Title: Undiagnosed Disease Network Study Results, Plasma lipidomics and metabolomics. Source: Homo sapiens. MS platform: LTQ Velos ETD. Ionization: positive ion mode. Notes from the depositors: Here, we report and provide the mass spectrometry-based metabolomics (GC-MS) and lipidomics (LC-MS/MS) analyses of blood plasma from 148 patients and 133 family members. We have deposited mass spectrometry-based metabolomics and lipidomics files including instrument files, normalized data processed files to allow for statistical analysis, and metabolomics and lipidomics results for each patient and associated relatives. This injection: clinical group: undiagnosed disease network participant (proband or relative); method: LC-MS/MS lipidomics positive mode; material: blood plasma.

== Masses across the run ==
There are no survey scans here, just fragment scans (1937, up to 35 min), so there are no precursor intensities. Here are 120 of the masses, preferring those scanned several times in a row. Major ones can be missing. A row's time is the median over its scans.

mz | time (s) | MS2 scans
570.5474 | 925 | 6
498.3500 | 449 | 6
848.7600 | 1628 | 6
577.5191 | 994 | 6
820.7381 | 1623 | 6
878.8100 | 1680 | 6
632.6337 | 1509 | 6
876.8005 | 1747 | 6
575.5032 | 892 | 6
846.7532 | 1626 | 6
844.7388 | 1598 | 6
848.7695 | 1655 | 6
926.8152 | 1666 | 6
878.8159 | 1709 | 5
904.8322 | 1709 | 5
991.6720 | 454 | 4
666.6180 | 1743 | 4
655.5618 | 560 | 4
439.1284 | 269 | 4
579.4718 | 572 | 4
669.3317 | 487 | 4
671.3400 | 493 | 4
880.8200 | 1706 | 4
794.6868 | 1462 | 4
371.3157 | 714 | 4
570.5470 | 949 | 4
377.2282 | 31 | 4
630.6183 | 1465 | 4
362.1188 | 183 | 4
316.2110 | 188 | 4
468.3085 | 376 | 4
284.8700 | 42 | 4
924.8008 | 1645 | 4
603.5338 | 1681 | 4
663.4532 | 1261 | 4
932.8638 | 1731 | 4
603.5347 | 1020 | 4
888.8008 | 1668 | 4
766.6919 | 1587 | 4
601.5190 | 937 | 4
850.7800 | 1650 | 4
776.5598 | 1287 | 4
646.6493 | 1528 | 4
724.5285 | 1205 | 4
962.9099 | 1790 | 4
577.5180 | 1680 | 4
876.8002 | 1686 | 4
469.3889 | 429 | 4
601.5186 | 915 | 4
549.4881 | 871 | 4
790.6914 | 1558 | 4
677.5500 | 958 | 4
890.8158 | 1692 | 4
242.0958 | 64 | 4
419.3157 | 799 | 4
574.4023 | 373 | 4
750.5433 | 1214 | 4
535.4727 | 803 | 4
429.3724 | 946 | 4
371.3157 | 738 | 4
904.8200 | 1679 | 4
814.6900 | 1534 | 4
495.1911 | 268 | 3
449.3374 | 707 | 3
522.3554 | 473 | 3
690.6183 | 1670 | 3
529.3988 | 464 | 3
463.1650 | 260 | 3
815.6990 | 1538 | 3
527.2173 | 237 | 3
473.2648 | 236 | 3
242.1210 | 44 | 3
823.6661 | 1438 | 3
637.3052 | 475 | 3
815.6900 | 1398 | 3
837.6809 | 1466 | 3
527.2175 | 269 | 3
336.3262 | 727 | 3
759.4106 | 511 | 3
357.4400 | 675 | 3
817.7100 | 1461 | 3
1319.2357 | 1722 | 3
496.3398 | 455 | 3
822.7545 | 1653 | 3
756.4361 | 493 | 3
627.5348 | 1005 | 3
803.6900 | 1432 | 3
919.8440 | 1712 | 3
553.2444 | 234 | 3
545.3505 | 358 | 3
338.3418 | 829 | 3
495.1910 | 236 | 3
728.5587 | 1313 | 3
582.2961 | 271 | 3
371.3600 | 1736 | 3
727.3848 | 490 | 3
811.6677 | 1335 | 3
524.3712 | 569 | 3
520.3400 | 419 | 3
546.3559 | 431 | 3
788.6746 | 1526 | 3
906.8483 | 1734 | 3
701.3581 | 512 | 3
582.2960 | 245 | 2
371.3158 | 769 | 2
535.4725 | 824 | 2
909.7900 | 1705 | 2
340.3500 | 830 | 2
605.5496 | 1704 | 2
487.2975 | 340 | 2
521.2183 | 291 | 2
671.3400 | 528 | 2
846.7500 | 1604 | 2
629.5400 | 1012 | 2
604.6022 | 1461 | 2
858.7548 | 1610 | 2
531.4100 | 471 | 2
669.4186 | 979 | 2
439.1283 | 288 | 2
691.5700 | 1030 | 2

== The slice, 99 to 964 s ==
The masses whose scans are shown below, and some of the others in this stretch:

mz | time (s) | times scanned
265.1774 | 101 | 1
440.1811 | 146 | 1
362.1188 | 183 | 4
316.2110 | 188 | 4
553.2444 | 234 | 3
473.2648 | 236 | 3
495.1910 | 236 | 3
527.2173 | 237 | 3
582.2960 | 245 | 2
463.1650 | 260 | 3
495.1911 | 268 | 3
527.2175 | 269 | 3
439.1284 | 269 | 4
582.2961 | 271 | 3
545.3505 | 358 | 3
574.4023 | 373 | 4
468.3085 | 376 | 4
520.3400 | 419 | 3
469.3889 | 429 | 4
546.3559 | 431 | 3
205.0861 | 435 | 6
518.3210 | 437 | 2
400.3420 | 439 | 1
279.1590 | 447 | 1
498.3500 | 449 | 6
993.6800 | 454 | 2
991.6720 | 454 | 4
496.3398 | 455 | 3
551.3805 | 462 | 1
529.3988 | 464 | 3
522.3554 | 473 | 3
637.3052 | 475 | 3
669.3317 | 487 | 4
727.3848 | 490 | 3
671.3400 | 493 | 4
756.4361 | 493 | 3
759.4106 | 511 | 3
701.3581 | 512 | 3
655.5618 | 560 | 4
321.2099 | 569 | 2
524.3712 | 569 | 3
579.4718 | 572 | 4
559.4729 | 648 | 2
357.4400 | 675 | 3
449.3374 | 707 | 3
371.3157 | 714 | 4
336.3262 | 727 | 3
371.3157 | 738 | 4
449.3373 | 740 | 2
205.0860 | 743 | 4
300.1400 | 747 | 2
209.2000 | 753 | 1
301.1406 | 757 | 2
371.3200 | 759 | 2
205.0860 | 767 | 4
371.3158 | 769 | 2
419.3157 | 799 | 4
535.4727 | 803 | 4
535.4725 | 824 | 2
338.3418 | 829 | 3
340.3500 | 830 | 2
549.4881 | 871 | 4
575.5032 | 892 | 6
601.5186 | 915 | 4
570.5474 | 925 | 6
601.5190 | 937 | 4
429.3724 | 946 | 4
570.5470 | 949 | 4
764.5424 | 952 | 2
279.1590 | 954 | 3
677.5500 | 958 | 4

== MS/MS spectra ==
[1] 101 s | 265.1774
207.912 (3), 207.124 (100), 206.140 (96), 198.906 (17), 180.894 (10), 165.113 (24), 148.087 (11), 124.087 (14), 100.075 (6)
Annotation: Ranked ion formulas (unconfirmed): C12H21N6O+ 0.26. Low-mass fragments fit 165.113 C8H13N4+, 148.087 C8H10N3+, 124.087 C6H10N3+, 100.075 C5H10NO+.

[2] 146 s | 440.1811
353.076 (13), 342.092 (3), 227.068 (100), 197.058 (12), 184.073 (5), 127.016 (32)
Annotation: Ranked ion formulas (unconfirmed): C19H32NNaO7P+ 0.35.

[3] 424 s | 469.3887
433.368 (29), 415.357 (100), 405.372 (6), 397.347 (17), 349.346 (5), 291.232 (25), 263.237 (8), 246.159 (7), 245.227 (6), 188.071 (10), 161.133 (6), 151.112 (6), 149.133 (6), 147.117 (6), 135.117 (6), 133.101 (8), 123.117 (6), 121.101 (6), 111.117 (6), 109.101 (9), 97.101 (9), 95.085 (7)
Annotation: Ion C28H53O5+, likely [M+H]+ of C28H52O5; structure open.
Assigned peaks:
433.368 = C28H49O3+
415.357 = C28H47O2+
405.372 = C27H49O2+
397.347 = C28H45O+
349.346 = C24H45O+
263.237 = C18H31O+
245.227 = C18H29+
161.133 = C12H17+
151.112 = C10H15O+
149.133 = C11H17+
147.117 = C11H15+
135.117 = C10H15+
133.101 = C10H13+
123.117 = C9H15+
121.101 = C9H13+
111.117 = C8H15+
109.101 = C8H13+
97.101 = C7H13+
95.085 = C7H11+

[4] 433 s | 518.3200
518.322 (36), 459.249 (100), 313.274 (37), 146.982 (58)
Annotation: Tentatively the lipid LPC 16:0 (C24H50NO7P, [M+Na]+).
Assigned peaks:
518.322 = C24H50NNaO7P+ precursor
459.249 = C21H41NaO7P+
313.274 = C19H37O3+
146.982 = C2H5NaO4P+

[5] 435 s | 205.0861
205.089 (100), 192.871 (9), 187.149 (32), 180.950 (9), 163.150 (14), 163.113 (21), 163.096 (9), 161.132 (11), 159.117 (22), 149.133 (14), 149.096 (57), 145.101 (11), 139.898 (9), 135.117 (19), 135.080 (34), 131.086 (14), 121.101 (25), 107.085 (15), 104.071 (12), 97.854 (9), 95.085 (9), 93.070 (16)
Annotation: Tentative composition C12H13O3+.

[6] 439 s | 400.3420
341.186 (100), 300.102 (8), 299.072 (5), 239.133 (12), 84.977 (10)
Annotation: Composition C23H46NO4+; not identified further. Some main peaks are unassigned, so the spectrum may be mixed.

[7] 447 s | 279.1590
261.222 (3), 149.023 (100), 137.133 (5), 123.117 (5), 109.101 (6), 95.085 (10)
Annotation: [M+H]+ of C16H22O4; a weak lead is Dibutyl phthalate, CCCCOC(=O)c1ccccc1C(=O)OCCCC or something close to it. Likely class: Benzene and substituted derivatives.
Assigned peaks:
149.023 = C8H5O3+
137.133 = C10H17+
123.117 = C9H15+
109.101 = C8H13+
95.085 = C7H11+

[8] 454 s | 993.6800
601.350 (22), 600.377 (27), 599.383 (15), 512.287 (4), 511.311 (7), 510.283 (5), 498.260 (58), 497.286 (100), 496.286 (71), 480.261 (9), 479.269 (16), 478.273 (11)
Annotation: Tentative composition C48H101N2O14P2+. What was isolated is the M+2 isotope of that ion.

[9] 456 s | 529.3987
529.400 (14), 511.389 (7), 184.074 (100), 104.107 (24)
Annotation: Ranked ion formulas (unconfirmed): C32H53N2O4+ 0.64; C25H58N2O7P+ 0.33. Assuming C32H53N2O4+: peaks explained: 511.389 C32H51N2O3+, 104.107 C5H14NO+.

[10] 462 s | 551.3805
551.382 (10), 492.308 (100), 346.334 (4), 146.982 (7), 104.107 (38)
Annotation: Losses from the precursor: C3H9N to 492.308. Low-mass fragments fit 104.107 C5H14NO+. Commonly read as 104.107 (choline), though other structures fit.

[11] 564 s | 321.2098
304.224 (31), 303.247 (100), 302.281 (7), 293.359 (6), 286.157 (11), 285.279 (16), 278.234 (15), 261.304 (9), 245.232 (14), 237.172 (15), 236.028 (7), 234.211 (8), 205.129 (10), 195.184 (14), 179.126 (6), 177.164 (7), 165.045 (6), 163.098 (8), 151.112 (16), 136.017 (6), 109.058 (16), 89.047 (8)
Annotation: Low-mass fragments fit 163.098 C8H11N4+.

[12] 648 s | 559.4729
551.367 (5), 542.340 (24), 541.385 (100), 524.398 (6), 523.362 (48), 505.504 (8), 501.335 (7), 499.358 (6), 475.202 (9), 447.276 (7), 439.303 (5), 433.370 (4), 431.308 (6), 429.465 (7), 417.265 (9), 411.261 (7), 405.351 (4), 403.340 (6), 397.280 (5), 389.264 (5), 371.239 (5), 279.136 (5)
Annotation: Composition C36H63O4+; not identified further. This scan alone may not settle the call. Some main peaks are unassigned, so the spectrum may be mixed.

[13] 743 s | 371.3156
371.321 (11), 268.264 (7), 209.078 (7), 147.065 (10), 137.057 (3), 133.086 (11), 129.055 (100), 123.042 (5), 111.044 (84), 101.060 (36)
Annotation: [M+H]+ of C22H42O4; best candidate, uncertain: Di(2-ethylhexyl) adipate, CCCCC(CC)COC(=O)CCCCC(=O)OCC(CC)CCCC. Likely class: Fatty Acyls.
Possible structures for C22H42O4 [M+H]+ (probability):
Di(2-ethylhexyl) adipate, CCCCC(CC)COC(=O)CCCCC(=O)OCC(CC)CCCC: 0.67
Dioctyl adipate, CCCCCCCCOC(=O)CCCCC(=O)OCCCCCCCC: 0.11
something else: 0.22
Assigned peaks:
147.065 = C6H11O4+
129.055 = C6H9O3+
111.044 = C6H7O2+
101.060 = C5H9O2+

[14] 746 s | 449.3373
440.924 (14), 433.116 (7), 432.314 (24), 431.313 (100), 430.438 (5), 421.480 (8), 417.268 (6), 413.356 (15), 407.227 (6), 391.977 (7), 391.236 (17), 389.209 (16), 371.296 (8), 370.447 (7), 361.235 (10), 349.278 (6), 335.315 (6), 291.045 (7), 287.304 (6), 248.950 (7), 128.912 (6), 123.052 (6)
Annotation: Tentative composition C26H45N2O4+. This scan alone may not settle the call. Some main peaks are unassigned, so the spectrum may be mixed.

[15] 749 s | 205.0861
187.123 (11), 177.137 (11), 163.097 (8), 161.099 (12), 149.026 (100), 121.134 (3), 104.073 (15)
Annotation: Tentative composition C12H13O3+. This scan alone may not settle the call. Some main peaks are unassigned, so the spectrum may be mixed.

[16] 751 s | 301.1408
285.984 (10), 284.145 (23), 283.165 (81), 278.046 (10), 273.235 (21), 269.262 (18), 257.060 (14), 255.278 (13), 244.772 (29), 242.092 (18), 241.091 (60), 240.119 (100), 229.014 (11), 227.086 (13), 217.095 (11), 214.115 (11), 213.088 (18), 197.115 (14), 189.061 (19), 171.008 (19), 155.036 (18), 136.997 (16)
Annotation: Tentative composition C16H22NaO4+. This scan alone may not settle the call. Some main peaks are unassigned, so the spectrum may be mixed.

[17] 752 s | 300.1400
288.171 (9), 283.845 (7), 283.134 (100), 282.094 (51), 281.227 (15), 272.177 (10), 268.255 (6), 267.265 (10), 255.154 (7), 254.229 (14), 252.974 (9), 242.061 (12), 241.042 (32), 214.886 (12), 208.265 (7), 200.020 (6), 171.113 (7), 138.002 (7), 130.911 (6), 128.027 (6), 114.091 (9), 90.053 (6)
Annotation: Low-mass fragments fit 114.091 C6H12NO+.

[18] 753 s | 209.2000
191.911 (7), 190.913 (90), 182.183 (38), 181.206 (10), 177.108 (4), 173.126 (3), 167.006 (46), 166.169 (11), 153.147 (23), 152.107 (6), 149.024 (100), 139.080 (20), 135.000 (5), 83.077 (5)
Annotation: Losses from the precursor: CO to 181.206.

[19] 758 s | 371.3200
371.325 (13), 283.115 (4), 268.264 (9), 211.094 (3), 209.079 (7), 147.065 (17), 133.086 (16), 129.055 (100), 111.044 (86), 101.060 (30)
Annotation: Low-mass fragments fit 147.065 C6H11O4+, 133.086 C6H13O3+, 129.055 C6H9O3+, 111.044 C6H7O2+, 101.060 C5H9O2+. Commonly read as 133.086 (polyethylene glycol unit), though other structures fit.

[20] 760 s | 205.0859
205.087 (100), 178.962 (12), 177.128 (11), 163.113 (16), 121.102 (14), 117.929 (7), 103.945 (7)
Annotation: Composition C12H13O3+; not identified further. This scan alone may not settle the call.

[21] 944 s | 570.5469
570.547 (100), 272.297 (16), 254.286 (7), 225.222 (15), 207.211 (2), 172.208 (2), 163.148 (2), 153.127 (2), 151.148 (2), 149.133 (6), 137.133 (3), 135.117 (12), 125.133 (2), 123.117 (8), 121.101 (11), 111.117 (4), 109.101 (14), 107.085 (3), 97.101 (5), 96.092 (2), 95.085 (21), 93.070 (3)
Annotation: Low-mass fragments fit 163.148 C12H19+, 153.127 C10H17O+, 151.148 C11H19+, 149.133 C11H17+, 137.133 C10H17+, 135.117 C10H15+, 125.133 C9H17+, 123.117 C9H15+, 121.101 C9H13+, 111.117 C8H15+, 109.101 C8H13+, 107.085 C8H11+, 97.101 C7H13+, 95.085 C7H11+, 93.070 C7H9+.

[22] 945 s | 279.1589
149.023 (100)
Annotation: Ion C16H23O4+, likely [M+H]+ of C16H22O4; structure open. Likely class: Benzene and substituted derivatives. This scan alone may not settle the call.
Possible structures for C16H22O4 [M+H]+ (probability):
Dibutyl phthalate, CCCCOC(=O)c1ccccc1C(=O)OCCCC: 0.25
Diisobutyl phthalate, CC(C)COC(=O)c1ccccc1C(=O)OCC(C)C: 0.05
Octyl hydrogen phthalate, CCCCCCCCOC(=O)c1ccccc1C(=O)O: 0.04
something else: 0.66
Assigned peaks:
149.023 = C8H5O3+

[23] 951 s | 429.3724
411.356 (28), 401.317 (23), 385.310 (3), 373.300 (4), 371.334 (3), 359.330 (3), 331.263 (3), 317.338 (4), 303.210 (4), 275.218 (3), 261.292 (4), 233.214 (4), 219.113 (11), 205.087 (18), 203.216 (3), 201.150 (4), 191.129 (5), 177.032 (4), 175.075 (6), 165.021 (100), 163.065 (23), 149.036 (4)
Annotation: Composition C29H49O2+; not identified further. This scan alone may not settle the call. Some main peaks are unassigned, so the spectrum may be mixed.

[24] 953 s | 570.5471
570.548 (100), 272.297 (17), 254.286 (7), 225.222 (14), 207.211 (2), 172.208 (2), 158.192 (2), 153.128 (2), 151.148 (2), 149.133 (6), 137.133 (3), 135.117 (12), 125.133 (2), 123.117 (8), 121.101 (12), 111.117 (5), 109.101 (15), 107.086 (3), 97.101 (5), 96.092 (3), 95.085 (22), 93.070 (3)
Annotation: Low-mass fragments fit 153.128 C10H17O+, 151.148 C11H19+, 149.133 C11H17+, 137.133 C10H17+, 135.117 C10H15+, 125.133 C9H17+, 123.117 C9H15+, 121.101 C9H13+, 111.117 C8H15+, 109.101 C8H13+, 107.086 C8H11+, 97.101 C7H13+, 95.085 C7H11+, 93.070 C7H9+.

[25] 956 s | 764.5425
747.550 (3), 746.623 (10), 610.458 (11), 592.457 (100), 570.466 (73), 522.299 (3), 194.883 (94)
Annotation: Tentative composition C40H79NO10P+. This scan alone may not settle the call.

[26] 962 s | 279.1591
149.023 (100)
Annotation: [M+H]+ of C16H22O4; a weak lead is Dibutyl phthalate, CCCCOC(=O)c1ccccc1C(=O)OCCCC or something close to it.
Assigned peaks:
149.023 = C8H5O3+

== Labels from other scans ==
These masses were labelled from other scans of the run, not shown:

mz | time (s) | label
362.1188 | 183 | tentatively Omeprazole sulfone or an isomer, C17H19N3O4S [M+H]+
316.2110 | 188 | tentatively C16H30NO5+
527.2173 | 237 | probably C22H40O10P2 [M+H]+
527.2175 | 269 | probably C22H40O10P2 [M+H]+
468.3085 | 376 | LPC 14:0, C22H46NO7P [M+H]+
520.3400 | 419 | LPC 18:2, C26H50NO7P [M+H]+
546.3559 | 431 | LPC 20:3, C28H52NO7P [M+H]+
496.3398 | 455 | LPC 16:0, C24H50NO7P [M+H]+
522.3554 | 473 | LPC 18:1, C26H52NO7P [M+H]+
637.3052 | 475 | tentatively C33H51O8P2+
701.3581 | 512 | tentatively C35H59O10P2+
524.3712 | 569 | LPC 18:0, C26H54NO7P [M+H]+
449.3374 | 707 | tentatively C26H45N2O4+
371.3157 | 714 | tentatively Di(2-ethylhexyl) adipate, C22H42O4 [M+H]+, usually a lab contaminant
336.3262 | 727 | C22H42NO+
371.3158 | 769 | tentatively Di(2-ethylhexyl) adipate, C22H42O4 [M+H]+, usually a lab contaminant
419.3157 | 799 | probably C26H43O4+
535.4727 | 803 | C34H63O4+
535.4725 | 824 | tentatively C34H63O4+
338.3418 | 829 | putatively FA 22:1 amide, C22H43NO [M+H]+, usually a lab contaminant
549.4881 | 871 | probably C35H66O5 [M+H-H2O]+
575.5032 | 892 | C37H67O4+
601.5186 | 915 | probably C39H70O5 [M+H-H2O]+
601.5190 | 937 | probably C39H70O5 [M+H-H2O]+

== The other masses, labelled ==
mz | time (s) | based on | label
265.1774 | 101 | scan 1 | unknown
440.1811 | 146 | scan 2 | unknown
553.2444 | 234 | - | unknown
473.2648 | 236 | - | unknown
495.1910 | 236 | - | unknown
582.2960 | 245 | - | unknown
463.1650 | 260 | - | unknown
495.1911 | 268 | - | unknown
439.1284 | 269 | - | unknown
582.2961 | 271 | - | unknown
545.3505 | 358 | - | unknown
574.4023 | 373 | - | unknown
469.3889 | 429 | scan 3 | probably C28H52O5 [M+H]+
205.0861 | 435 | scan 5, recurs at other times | tentatively C12H13O3+ (perhaps background, or a peak's tail)
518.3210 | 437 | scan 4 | tentatively LPC 16:0, C24H50NO7P [M+Na]+
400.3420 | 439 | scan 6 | probably C23H46NO4+ (the spectrum may be mixed)
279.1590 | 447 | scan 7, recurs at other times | tentatively Dibutyl phthalate or an isomer, C16H22O4 [M+H]+, usually a lab contaminant (perhaps background, or a peak's tail)
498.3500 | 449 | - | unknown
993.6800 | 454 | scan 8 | perhaps an isotope peak of C48H101N2O14P2+
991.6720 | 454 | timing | probably [2M+H]+ of the molecule that gives 496.3398 (LPC 16:0)
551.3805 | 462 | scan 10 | unknown
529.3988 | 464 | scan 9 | unknown
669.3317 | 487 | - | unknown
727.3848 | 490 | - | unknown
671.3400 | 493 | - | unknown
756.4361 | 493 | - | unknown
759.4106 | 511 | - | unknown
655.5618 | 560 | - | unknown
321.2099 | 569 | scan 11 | unknown
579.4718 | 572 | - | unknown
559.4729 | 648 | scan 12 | probably C36H63O4+ (the spectrum may be mixed)
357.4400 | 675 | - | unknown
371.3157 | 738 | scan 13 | tentatively Di(2-ethylhexyl) adipate, C22H42O4 [M+H]+, usually a lab contaminant
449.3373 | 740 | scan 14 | tentatively C26H45N2O4+ (the spectrum may be mixed)
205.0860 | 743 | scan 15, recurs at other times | tentatively C12H13O3+ (the spectrum may be mixed) (perhaps background, or a peak's tail)
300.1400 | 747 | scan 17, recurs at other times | unknown (perhaps background, or a peak's tail)
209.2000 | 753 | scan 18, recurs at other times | unknown (perhaps background, or a peak's tail)
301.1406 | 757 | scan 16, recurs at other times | tentatively C16H22NaO4+ (the spectrum may be mixed) (perhaps background, or a peak's tail)
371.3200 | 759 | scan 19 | unknown
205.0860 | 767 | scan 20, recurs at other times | probably C12H13O3+ (perhaps background, or a peak's tail)
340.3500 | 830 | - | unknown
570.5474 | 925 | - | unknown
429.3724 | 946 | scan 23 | probably C29H49O2+ (the spectrum may be mixed)
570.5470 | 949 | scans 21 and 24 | unknown
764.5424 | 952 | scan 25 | tentatively C40H79NO10P+
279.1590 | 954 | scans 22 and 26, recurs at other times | tentatively Dibutyl phthalate or an isomer, C16H22O4 [M+H]+, usually a lab contaminant (perhaps background, or a peak's tail)
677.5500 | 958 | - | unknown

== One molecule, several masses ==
- At 455 s, 2 masses probably come from one molecule, LPC 16:0 (C24H50NO7P): 496.3398 [M+H]+ and 991.6720 [2M+H]+.